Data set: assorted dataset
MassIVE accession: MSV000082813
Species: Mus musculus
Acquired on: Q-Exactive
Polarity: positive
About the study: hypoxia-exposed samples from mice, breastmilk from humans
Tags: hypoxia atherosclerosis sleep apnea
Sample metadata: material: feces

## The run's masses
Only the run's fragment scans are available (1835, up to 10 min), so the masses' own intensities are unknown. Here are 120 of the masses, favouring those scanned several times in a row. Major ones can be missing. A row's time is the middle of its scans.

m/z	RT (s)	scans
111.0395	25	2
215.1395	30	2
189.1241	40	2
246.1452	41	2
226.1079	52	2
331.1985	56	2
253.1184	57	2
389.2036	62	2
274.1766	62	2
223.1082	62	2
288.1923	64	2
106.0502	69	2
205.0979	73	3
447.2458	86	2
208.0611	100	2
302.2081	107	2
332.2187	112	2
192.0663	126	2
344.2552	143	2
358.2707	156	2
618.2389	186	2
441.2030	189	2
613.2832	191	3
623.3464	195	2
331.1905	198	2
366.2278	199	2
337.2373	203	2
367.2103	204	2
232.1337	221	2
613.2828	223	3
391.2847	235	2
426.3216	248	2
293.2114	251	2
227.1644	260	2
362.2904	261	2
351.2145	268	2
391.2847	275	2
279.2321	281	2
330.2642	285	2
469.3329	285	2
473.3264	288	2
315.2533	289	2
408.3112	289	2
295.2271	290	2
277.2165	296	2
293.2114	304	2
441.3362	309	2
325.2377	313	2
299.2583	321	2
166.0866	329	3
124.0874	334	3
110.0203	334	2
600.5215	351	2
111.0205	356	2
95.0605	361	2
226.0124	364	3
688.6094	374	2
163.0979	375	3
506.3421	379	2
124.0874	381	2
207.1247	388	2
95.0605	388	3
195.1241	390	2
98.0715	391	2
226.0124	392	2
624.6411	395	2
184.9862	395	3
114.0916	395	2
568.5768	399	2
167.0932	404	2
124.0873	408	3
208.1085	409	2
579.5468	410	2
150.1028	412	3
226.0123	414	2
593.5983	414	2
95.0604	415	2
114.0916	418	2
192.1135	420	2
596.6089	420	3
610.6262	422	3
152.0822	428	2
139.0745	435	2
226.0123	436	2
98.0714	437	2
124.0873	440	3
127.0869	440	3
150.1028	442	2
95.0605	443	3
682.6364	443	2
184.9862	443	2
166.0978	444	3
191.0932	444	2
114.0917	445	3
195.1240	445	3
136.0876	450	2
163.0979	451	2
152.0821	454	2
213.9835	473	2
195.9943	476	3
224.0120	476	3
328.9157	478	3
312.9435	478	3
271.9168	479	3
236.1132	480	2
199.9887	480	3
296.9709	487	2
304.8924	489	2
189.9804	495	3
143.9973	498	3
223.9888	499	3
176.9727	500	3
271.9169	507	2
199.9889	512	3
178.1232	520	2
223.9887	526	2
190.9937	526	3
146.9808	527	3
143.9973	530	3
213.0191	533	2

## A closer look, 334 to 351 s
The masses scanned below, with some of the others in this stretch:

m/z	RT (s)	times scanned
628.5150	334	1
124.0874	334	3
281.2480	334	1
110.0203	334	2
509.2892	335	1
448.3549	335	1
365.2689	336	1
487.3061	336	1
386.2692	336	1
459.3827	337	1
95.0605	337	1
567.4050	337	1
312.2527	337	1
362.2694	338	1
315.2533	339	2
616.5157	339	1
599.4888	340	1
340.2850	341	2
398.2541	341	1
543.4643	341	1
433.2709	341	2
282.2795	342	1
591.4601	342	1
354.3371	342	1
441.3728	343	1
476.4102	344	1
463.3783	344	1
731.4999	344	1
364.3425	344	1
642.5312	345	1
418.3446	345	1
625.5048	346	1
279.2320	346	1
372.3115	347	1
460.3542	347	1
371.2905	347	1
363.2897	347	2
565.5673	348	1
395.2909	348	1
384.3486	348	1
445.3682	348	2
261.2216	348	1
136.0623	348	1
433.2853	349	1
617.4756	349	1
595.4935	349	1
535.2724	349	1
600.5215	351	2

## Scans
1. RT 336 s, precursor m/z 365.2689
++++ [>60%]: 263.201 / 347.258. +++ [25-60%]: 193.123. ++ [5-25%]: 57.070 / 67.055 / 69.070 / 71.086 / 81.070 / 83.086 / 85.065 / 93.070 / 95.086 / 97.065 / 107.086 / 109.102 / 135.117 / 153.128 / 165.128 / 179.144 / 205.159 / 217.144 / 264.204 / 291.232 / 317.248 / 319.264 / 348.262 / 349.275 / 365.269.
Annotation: Ion formula C22H37O4+; adduct and structure open. Estimated probability 0.97.
Annotated peaks: 365.269: precursor | 347.258: C22H35O3+ (loss of H2O) | 319.264: C21H35O2+ (loss of CH2O2) | 317.248: C21H33O2+ (loss of CH4O2) | 291.232: C19H31O2+ (loss of C3H6O2) | 263.201: C17H27O2+ (loss of C5H10O2) | 217.144: C11H21O4+ (loss of C11H16) | 205.159: C14H21O+ (loss of C8H16O3) | 193.123: C12H17O2+ (loss of C10H20O2) | 179.144: C12H19O+ (loss of C10H18O3) | 165.128: C11H17O+ | 153.128: C10H17O+ | 135.117: C10H15+ | 109.102: C8H13+ | 107.086: C8H11+ | 97.065: C6H9O+ | 95.086: C7H11+ | 93.070: C7H9+ | 85.065: C5H9O+ | 83.086: C6H11+ | 81.070: C6H9+ | 71.086: C5H11+ | 69.070: C5H9+ | 67.055: C5H7+ | 57.070: C4H9+

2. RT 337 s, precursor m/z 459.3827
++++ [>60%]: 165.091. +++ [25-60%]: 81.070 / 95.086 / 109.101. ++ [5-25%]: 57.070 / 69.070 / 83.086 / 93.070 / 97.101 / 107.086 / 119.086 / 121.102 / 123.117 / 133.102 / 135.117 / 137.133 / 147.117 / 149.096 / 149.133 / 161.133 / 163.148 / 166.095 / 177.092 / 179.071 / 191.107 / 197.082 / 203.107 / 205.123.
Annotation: Ion formula C30H51O3+; adduct and structure open. Estimated probability 1.00. Likely class: Prenol lipids.
Annotated peaks: 205.123: C13H17O2+ | 203.107: C13H15O2+ | 191.107: C12H15O2+ | 179.071: C10H11O3+ | 177.092: C11H13O2+ | 165.091: C10H13O2+ | 163.148: C12H19+ | 161.133: C12H17+ | 149.133: C11H17+ | 149.096: C10H13O+ | 147.117: C11H15+ | 137.133: C10H17+ | 135.117: C10H15+ | 133.102: C10H13+ | 123.117: C9H15+ | 121.102: C9H13+ | 119.086: C9H11+ | 109.101: C8H13+ | 107.086: C8H11+ | 97.101: C7H13+ | 95.086: C7H11+ | 93.070: C7H9+ | 83.086: C6H11+ | 81.070: C6H9+ | 69.070: C5H9+ | 57.070: C4H9+

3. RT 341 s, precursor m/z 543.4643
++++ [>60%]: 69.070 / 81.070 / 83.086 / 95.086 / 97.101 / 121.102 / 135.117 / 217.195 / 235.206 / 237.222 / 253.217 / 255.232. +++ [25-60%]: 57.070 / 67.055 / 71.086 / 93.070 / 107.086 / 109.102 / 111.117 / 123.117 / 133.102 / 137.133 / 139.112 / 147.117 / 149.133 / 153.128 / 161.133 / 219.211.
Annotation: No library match. Ranked ion formulas (unconfirmed): C32H63O6+ 0.47. Small ions: 161.133 C12H17+, 153.128 C10H17O+, 149.133 C11H17+, 147.117 C11H15+, 139.112 C9H15O+, 137.133 C10H17+, 135.117 C10H15+, 133.102 C10H13+, 123.117 C9H15+, 121.102 C9H13+, 111.117 C8H15+, 109.102 C8H13+, 107.086 C8H11+, 97.101 C7H13+, 95.086 C7H11+, 93.070 C7H9+, 83.086 C6H11+, 81.070 C6H9+, 71.086 C5H11+, 69.070 C5H9+, 67.055 C5H7+, 57.070 C4H9+.

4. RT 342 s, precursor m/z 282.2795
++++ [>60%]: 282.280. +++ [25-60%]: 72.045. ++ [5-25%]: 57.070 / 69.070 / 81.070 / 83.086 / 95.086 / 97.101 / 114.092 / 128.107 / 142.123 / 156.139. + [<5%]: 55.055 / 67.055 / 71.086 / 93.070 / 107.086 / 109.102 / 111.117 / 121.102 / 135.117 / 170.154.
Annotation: A weak lead: FA 16:1 amide of dimethylamine, C18H35NO, [M+H]+. Estimated probability 0.60.
Annotated peaks: 282.280: precursor | 170.154: C10H20NO+ (loss of C8H16) | 156.139: C9H18NO+ (loss of C9H18) | 142.123: C8H16NO+ (loss of C10H20) | 135.117: C10H15+ | 128.107: C7H14NO+ (loss of C11H22) | 121.102: C9H13+ | 114.092: C6H12NO+ (loss of C12H24) | 111.117: C8H15+ (loss of C10H21NO) | 109.102: C8H13+ (loss of C10H23NO) | 107.086: C8H11+ | 97.101: C7H13+ (loss of C11H23NO) | 95.086: C7H11+ (loss of C11H25NO) | 93.070: C7H9+ | 83.086: C6H11+ (loss of C12H25NO) | 81.070: C6H9+ | 72.045: C3H6NO+ | 71.086: C5H11+ | 69.070: C5H9+ | 67.055: C5H7+ | 57.070: C4H9+ | 55.055: C4H7+

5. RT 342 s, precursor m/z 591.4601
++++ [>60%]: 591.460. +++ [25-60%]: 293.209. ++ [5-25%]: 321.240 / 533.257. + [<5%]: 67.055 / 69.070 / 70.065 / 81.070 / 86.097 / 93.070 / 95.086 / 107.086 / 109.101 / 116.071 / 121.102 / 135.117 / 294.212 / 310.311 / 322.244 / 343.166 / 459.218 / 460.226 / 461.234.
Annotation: C34H64NaO6+; most likely C34H64O6 as [M+Na]+. No structure assigned. This ion alone may not settle the call. Estimated probability 0.79.
Annotated peaks: 591.460: precursor | 321.240: C18H34NaO3+ | 293.209: C16H30NaO3+ | 135.117: C10H15+ | 121.102: C9H13+ | 109.101: C8H13+ | 107.086: C8H11+ | 95.086: C7H11+ | 93.070: C7H9+ | 81.070: C6H9+ | 69.070: C5H9+ | 67.055: C5H7+

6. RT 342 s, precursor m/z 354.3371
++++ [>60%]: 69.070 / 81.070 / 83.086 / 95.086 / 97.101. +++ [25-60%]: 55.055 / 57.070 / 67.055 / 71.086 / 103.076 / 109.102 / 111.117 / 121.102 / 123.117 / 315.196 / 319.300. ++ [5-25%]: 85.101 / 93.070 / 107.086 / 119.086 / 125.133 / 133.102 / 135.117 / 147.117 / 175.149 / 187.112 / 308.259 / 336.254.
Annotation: Ion formula C22H44NO2+; adduct and structure open. Estimated probability 1.00.
Annotated peaks: 319.300: C22H39O+ (loss of H2O + NH3) | 175.149: C13H19+ | 147.117: C11H15+ | 135.117: C10H15+ | 133.102: C10H13+ | 125.133: C9H17+ | 123.117: C9H15+ | 121.102: C9H13+ | 119.086: C9H11+ | 111.117: C8H15+ | 109.102: C8H13+ | 107.086: C8H11+ | 103.076: C5H11O2+ | 97.101: C7H13+ | 95.086: C7H11+ | 93.070: C7H9+ | 85.101: C6H13+ | 83.086: C6H11+ | 81.070: C6H9+ | 71.086: C5H11+ | 69.070: C5H9+ | 67.055: C5H7+ | 57.070: C4H9+ | 55.055: C4H7+

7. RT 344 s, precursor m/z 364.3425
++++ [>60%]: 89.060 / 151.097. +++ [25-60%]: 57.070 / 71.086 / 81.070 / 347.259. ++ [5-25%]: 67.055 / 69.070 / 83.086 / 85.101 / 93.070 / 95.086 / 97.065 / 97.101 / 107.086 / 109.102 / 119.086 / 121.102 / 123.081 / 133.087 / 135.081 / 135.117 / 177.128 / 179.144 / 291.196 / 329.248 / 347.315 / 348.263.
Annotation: C20H46NO4+; most likely C20H42O4 as [M+NH4]+. No structure assigned. Estimated probability 0.74.
Annotated peaks: 179.144: C12H19O+ | 151.097: C6H15O4+ | 135.117: C10H15+ | 123.081: C8H11O+ | 121.102: C9H13+ | 119.086: C9H11+ | 109.102: C8H13+ | 107.086: C8H11+ | 97.101: C7H13+ | 97.065: C6H9O+ | 95.086: C7H11+ | 93.070: C7H9+ | 85.101: C6H13+ | 83.086: C6H11+ | 81.070: C6H9+ | 71.086: C5H11+ | 69.070: C5H9+ | 67.055: C5H7+ | 57.070: C4H9+
Candidates for C20H42O4 [M+NH4]+, with the chance of each: 2-[2-(2-tetradecoxyethoxy)ethoxy]ethanol, CCCCCCCCCCCCCCOCCOCCOCCO: 39% | 1-[2-(2-hydroxyethoxy)ethoxy]hexadecan-2-ol, CCCCCCCCCCCCCCC(O)COCCOCCO: 3% | something else: 58%

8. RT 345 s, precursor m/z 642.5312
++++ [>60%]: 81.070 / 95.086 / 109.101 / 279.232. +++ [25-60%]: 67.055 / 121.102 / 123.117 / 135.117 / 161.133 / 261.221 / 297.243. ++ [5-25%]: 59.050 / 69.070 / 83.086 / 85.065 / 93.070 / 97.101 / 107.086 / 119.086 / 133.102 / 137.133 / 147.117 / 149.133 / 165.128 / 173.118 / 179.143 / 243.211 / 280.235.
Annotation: Ion formula probably C37H72NO7+. Estimated probability 0.52.
Annotated peaks: 297.243: C18H33O3+ | 279.232: C18H31O2+ | 261.221: C18H29O+ | 243.211: C18H27+ | 179.143: C12H19O+ | 173.118: C9H17O3+ | 165.128: C11H17O+ | 161.133: C12H17+ | 149.133: C11H17+ | 147.117: C11H15+ | 137.133: C10H17+ | 135.117: C10H15+ | 133.102: C10H13+ | 123.117: C9H15+ | 121.102: C9H13+ | 119.086: C9H11+ | 109.101: C8H13+ | 107.086: C8H11+ | 97.101: C7H13+ | 95.086: C7H11+ | 93.070: C7H9+ | 85.065: C5H9O+ | 83.086: C6H11+ | 81.070: C6H9+ | 69.070: C5H9+ | 67.055: C5H7+ | 59.050: C3H7O+

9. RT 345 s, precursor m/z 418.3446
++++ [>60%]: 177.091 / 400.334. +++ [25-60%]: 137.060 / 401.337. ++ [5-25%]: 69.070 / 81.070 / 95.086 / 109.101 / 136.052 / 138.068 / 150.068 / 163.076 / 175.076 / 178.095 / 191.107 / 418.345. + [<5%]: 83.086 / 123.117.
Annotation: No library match. Ranked ion formulas (unconfirmed): C24H49ClNO2+ 0.18; C25H44N3O2+ 0.09. Mass differences fit H2O to 400.334. Small ions: 137.060 C8H9O2+, 109.101 C8H13+, 95.086 C7H11+, 81.070 C6H9+, 69.070 C5H9+.

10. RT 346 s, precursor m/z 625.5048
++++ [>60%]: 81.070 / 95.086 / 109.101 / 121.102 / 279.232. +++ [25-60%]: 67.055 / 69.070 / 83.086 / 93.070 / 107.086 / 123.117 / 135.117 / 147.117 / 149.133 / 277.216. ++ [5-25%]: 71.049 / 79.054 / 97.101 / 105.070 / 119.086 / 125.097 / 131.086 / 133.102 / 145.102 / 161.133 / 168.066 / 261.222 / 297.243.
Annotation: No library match. Ranked ion formulas (unconfirmed): C37H69O7+ 0.88. Top candidate: [M+H]+ of C37H68O7. Under C37H69O7+: peaks explained: 297.243 C18H33O3+, 279.232 C18H31O2+, 277.216 C18H29O2+, 261.222 C18H29O+, 161.133 C12H17+, 149.133 C11H17+, 147.117 C11H15+, 145.102 C11H13+, 135.117 C10H15+, 133.102 C10H13+, 131.086 C10H11+, 125.097 C8H13O+, 123.117 C9H15+, 121.102 C9H13+, 119.086 C9H11+, 109.101 C8H13+, 107.086 C8H11+, 105.070 C8H9+, 97.101 C7H13+, 95.086 C7H11+, 93.070 C7H9+, 83.086 C6H11+, 81.070 C6H9+, 79.054 C6H7+, 71.049 C4H7O+, 69.070 C5H9+, 67.055 C5H7+.

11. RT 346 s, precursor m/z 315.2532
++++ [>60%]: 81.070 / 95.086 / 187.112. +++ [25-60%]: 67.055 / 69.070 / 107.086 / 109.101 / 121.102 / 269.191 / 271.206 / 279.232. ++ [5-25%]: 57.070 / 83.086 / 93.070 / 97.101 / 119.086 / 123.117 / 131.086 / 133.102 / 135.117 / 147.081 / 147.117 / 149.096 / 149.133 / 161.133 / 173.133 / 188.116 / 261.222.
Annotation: C18H35O4+; most likely C18H34O4 as [M+H]+. No structure assigned. Estimated probability 0.78. Likely class: Fatty Acyls.
Annotated peaks: 279.232: C18H31O2+ (loss of 2 H2O) | 261.222: C18H29O+ (loss of 3 H2O) | 173.133: C13H17+ | 161.133: C12H17+ | 149.133: C11H17+ | 149.096: C10H13O+ | 147.117: C11H15+ | 147.081: C10H11O+ | 135.117: C10H15+ | 133.102: C10H13+ | 131.086: C10H11+ | 123.117: C9H15+ (loss of C9H20O4) | 121.102: C9H13+ | 119.086: C9H11+ | 109.101: C8H13+ | 107.086: C8H11+ | 97.101: C7H13+ | 95.086: C7H11+ | 93.070: C7H9+ | 83.086: C6H11+ | 81.070: C6H9+ | 69.070: C5H9+ | 67.055: C5H7+ | 57.070: C4H9+

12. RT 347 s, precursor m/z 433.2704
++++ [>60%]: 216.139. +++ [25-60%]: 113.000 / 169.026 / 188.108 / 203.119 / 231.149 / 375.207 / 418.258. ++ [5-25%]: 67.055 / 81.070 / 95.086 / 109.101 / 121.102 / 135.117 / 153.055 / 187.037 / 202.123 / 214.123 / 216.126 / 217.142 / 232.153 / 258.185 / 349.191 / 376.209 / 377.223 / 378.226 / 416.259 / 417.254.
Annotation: Ion formula probably C22H42O6P+. A better scan would help confirm this.

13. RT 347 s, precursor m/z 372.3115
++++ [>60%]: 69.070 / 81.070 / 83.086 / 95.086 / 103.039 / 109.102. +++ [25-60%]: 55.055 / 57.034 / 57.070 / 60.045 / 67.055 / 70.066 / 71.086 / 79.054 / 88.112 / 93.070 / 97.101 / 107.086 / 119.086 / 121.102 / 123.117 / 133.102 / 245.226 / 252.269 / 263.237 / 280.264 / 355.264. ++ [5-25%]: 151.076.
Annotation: Ion formula C21H42NO4+; adduct and structure open. Estimated probability 1.00.
Annotated peaks: 280.264: C18H34NO+ (loss of C3H8O3) | 263.237: C18H31O+ | 252.269: C17H34N+ (loss of C4H8O4) | 245.226: C18H29+ | 151.076: C9H11O2+ | 133.102: C10H13+ | 123.117: C9H15+ | 121.102: C9H13+ | 119.086: C9H11+ | 109.102: C8H13+ | 107.086: C8H11+ | 103.039: C4H7O3+ | 97.101: C7H13+ | 95.086: C7H11+ | 93.070: C7H9+ | 83.086: C6H11+ | 81.070: C6H9+ | 79.054: C6H7+ | 71.086: C5H11+ | 69.070: C5H9+ | 67.055: C5H7+ | 57.070: C4H9+ | 57.034: C3H5O+ | 55.055: C4H7+

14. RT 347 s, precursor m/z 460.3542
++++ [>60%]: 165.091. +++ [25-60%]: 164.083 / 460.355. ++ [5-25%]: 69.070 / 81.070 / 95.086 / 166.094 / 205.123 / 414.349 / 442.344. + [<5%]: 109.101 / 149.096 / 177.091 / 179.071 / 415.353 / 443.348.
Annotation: Best formula C27H45N3O3 as [M+H]+; not identified further.
Annotated peaks: 460.355: precursor | 442.344: C27H44N3O2+ (loss of H2O) | 414.349: C26H44N3O+ (loss of CH2O2) | 205.123: C13H17O2+ | 179.071: C10H11O3+ | 177.091: C11H13O2+ | 165.091: C10H13O2+ | 164.083: C10H12O2+• | 149.096: C10H13O+ | 109.101: C8H13+ | 95.086: C7H11+ | 81.070: C6H9+ | 69.070: C5H9+

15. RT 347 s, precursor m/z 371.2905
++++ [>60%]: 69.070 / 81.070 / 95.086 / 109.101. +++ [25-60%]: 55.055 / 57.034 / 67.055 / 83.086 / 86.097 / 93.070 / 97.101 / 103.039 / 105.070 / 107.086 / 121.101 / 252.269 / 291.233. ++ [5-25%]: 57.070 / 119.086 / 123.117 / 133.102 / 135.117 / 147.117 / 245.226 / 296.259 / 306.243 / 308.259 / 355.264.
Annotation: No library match. Ranked ion formulas (unconfirmed): C20H39N2O4+ 0.81. Top candidate: [M+H]+ of C20H38N2O4. Under C20H39N2O4+: peaks explained: 308.259 C19H34NO2+, 306.243 C19H32NO2+, 296.259 C18H34NO2+, 291.233 C19H31O2+, 252.269 C17H34N+, 245.226 C18H29+, 147.117 C11H15+, 135.117 C10H15+, 133.102 C10H13+, 123.117 C9H15+, 121.101 C9H13+, 119.086 C9H11+, 109.101 C8H13+, 107.086 C8H11+, 105.070 C8H9+, 103.039 C4H7O3+, 97.101 C7H13+, 95.086 C7H11+, 93.070 C7H9+, 86.097 C5H12N+, 83.086 C6H11+, 81.070 C6H9+, 69.070 C5H9+, 67.055 C5H7+, 57.070 C4H9+, 57.034 C3H5O+, 55.055 C4H7+. Mass differences fit C2H5NO2 to 296.259.

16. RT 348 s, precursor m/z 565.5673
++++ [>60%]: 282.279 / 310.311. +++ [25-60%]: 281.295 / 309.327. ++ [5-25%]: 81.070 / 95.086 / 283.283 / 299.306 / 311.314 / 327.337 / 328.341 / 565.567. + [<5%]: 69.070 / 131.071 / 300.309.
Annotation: Likely N-[2-(hexadecanoylamino)ethyl]octadecanamide, CCCCCCCCCCCCCCCCCC(=O)NCCNC(=O)CCCCCCCCCCCCCCC or a close isomer (C36H72N2O2, [M+H]+). Estimated probability 0.72.
Annotated peaks: 565.567: precursor | 327.337: C20H43N2O+ | 310.311: C20H40NO+ | 309.327: C20H41N2+ | 299.306: C18H39N2O+ | 282.279: C18H36NO+ | 281.295: C18H37N2+ | 95.086: C7H11+ | 81.070: C6H9+ | 69.070: C5H9+

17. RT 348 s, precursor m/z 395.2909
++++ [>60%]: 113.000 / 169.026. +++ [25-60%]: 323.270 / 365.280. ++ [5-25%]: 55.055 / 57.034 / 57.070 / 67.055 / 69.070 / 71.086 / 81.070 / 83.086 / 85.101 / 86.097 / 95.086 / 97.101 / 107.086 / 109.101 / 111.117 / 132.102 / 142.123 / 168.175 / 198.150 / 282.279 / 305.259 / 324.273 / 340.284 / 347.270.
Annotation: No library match. No confident formula. Mass differences fit CH2O to 365.280. Small ions: 168.175 C11H22N+, 142.123 C8H16NO+, 132.102 C6H14NO2+, 111.117 C8H15+, 109.101 C8H13+, 107.086 C8H11+, 97.101 C7H13+, 95.086 C7H11+, 86.097 C5H12N+, 85.101 C6H13+, 83.086 C6H11+, 81.070 C6H9+, 71.086 C5H11+, 69.070 C5H9+, 67.055 C5H7+, 57.070 C4H9+, 57.034 C3H5O+, 55.055 C4H7+. Possible markers: 86.097 (leucine or isoleucine immonium).

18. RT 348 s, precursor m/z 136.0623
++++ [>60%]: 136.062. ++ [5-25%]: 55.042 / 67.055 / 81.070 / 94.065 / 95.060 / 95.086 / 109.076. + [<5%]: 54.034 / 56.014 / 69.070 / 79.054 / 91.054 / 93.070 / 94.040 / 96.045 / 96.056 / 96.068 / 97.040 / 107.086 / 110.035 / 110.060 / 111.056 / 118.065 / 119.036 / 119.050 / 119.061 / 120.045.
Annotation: Ion formula probably C5H6N5+.

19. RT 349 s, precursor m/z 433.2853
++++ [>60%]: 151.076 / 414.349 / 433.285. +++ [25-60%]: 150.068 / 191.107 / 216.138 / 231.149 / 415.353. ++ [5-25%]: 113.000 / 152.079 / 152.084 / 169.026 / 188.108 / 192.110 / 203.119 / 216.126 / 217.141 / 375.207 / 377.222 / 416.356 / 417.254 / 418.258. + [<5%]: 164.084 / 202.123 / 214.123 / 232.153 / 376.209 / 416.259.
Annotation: Ion formula C28H37N2O2+; adduct and structure open. A better scan would help confirm this. Estimated probability 0.91.
Annotated peaks: 433.285: precursor | 417.254: C27H33N2O2+ (loss of CH4) | 416.259: C28H34NO2+ (loss of NH3) | 377.222: C24H29N2O2+ (loss of C4H8) | 375.207: C24H27N2O2+ (loss of C4H10) | 231.149: C14H19N2O+ | 216.138: C14H18NO+ | 214.123: C14H16NO+ | 203.119: C12H15N2O+ | 202.123: C13H16NO+ | 191.107: C12H15O2+ | 188.108: C12H14NO+ | 151.076: C9H11O2+ | 150.068: C9H10O2+•

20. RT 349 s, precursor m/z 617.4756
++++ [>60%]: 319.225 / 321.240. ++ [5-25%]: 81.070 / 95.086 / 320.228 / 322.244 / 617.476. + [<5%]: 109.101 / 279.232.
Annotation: C36H66NaO6+; most likely C36H66O6 as [M+Na]+. No structure assigned. Estimated probability 0.75.
Annotated peaks: 617.476: precursor | 321.240: C18H34NaO3+ | 319.225: C18H32NaO3+ | 279.232: C18H31O2+ | 109.101: C8H13+ | 95.086: C7H11+ | 81.070: C6H9+

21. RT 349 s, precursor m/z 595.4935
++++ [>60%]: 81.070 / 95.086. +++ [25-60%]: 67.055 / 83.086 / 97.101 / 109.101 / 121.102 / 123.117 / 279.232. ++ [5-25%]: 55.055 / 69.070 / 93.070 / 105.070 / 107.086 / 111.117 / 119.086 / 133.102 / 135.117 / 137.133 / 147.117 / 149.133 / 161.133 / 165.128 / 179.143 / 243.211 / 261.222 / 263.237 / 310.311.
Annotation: Appears at about the same time as scan 20, and the two masses fit one molecule, C36H66O6, as [M+Na]+ there and [M+H]+ here. So this ion is probably C36H67O6+.
Annotated peaks: 279.232: C18H31O2+ | 263.237: C18H31O+ | 261.222: C18H29O+ | 243.211: C18H27+ | 179.143: C12H19O+ | 165.128: C11H17O+ | 161.133: C12H17+ | 149.133: C11H17+ | 147.117: C11H15+ | 137.133: C10H17+ | 135.117: C10H15+ | 133.102: C10H13+ | 123.117: C9H15+ | 121.102: C9H13+ | 119.086: C9H11+ | 111.117: C8H15+ | 109.101: C8H13+ | 107.086: C8H11+ | 105.070: C8H9+ | 97.101: C7H13+ | 95.086: C7H11+ | 93.070: C7H9+ | 83.086: C6H11+ | 81.070: C6H9+ | 69.070: C5H9+ | 67.055: C5H7+ | 55.055: C4H7+

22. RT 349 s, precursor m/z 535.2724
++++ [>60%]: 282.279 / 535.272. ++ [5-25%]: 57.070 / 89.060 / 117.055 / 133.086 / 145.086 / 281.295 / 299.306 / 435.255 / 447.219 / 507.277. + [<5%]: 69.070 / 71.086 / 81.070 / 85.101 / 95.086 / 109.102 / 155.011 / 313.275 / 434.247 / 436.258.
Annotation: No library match. No confident formula. Small ions: 145.086 C7H13O3+, 133.086 C6H13O3+, 117.055 C5H9O3+, 109.102 C8H13+, 95.086 C7H11+, 89.060 C4H9O2+, 85.101 C6H13+, 81.070 C6H9+, 71.086 C5H11+, 57.070 C4H9+. Possible markers: 89.060 (polyethylene glycol unit).

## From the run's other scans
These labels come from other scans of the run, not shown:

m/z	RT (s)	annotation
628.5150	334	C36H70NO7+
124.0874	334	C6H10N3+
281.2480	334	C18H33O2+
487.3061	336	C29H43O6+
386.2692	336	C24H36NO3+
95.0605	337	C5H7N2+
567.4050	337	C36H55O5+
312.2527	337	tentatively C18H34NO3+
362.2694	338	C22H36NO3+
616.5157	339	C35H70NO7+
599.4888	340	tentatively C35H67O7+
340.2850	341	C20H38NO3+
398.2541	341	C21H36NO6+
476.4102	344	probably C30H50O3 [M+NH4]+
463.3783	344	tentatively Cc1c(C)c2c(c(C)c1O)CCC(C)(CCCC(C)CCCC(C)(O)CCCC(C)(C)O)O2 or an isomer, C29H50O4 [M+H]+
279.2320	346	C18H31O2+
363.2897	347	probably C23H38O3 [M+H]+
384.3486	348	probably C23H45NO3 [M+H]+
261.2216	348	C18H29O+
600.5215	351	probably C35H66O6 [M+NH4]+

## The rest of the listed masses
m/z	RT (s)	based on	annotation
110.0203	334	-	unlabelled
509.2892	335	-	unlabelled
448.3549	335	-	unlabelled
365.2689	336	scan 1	C22H37O4+
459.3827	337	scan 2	C30H51O3+
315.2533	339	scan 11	probably C18H34O4 [M+H]+
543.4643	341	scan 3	unlabelled
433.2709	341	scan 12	tentatively C22H42O6P+
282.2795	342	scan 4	tentatively FA 16:1 amide of dimethylamine, C18H35NO [M+H]+
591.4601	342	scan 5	probably C34H64O6 [M+Na]+
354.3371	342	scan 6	C22H44NO2+
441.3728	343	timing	probably [M+H-H2O]+ of the molecule that gives 476.4102 (C30H50O3)
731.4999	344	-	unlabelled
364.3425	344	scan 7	probably C20H42O4 [M+NH4]+
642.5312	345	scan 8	tentatively C37H72NO7+
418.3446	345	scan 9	unlabelled
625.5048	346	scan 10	unlabelled
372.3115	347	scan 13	C21H42NO4+
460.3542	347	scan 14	probably C27H45N3O3 [M+H]+
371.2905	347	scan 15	unlabelled
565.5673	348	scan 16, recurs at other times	likely N-[2-(hexadecanoylamino)ethyl]octadecanamide or an isomer, C36H72N2O2 [M+H]+, usually a lab contaminant (perhaps background, or a peak's tail)
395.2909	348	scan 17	unlabelled
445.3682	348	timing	probably [M+H-H2O]+ of the molecule that gives 463.3783 (C29H50O4)
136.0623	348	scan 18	tentatively C5H6N5+
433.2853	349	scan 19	probably C28H37N2O2+
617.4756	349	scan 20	probably C36H66O6 [M+Na]+
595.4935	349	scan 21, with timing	probably [M+H]+ of the molecule that gives 617.4756 (C36H66O6)
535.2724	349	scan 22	unlabelled

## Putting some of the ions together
- At 344 s, 2 masses probably come from one molecule, C30H50O3: 476.4102 [M+NH4]+ and 441.3728 [M+H-H2O]+.
- At 344 s, 2 masses probably come from one molecule, tentatively Cc1c(C)c2c(c(C)c1O)CCC(C)(CCCC(C)CCCC(C)(O)CCCC(C)(C)O)O2 or an isomer (C29H50O4): 463.3783 [M+H]+ and 445.3682 [M+H-H2O]+.
- At 349 s, 2 masses probably come from one molecule, C36H66O6: 617.4756 [M+Na]+ and 595.4935 [M+H]+.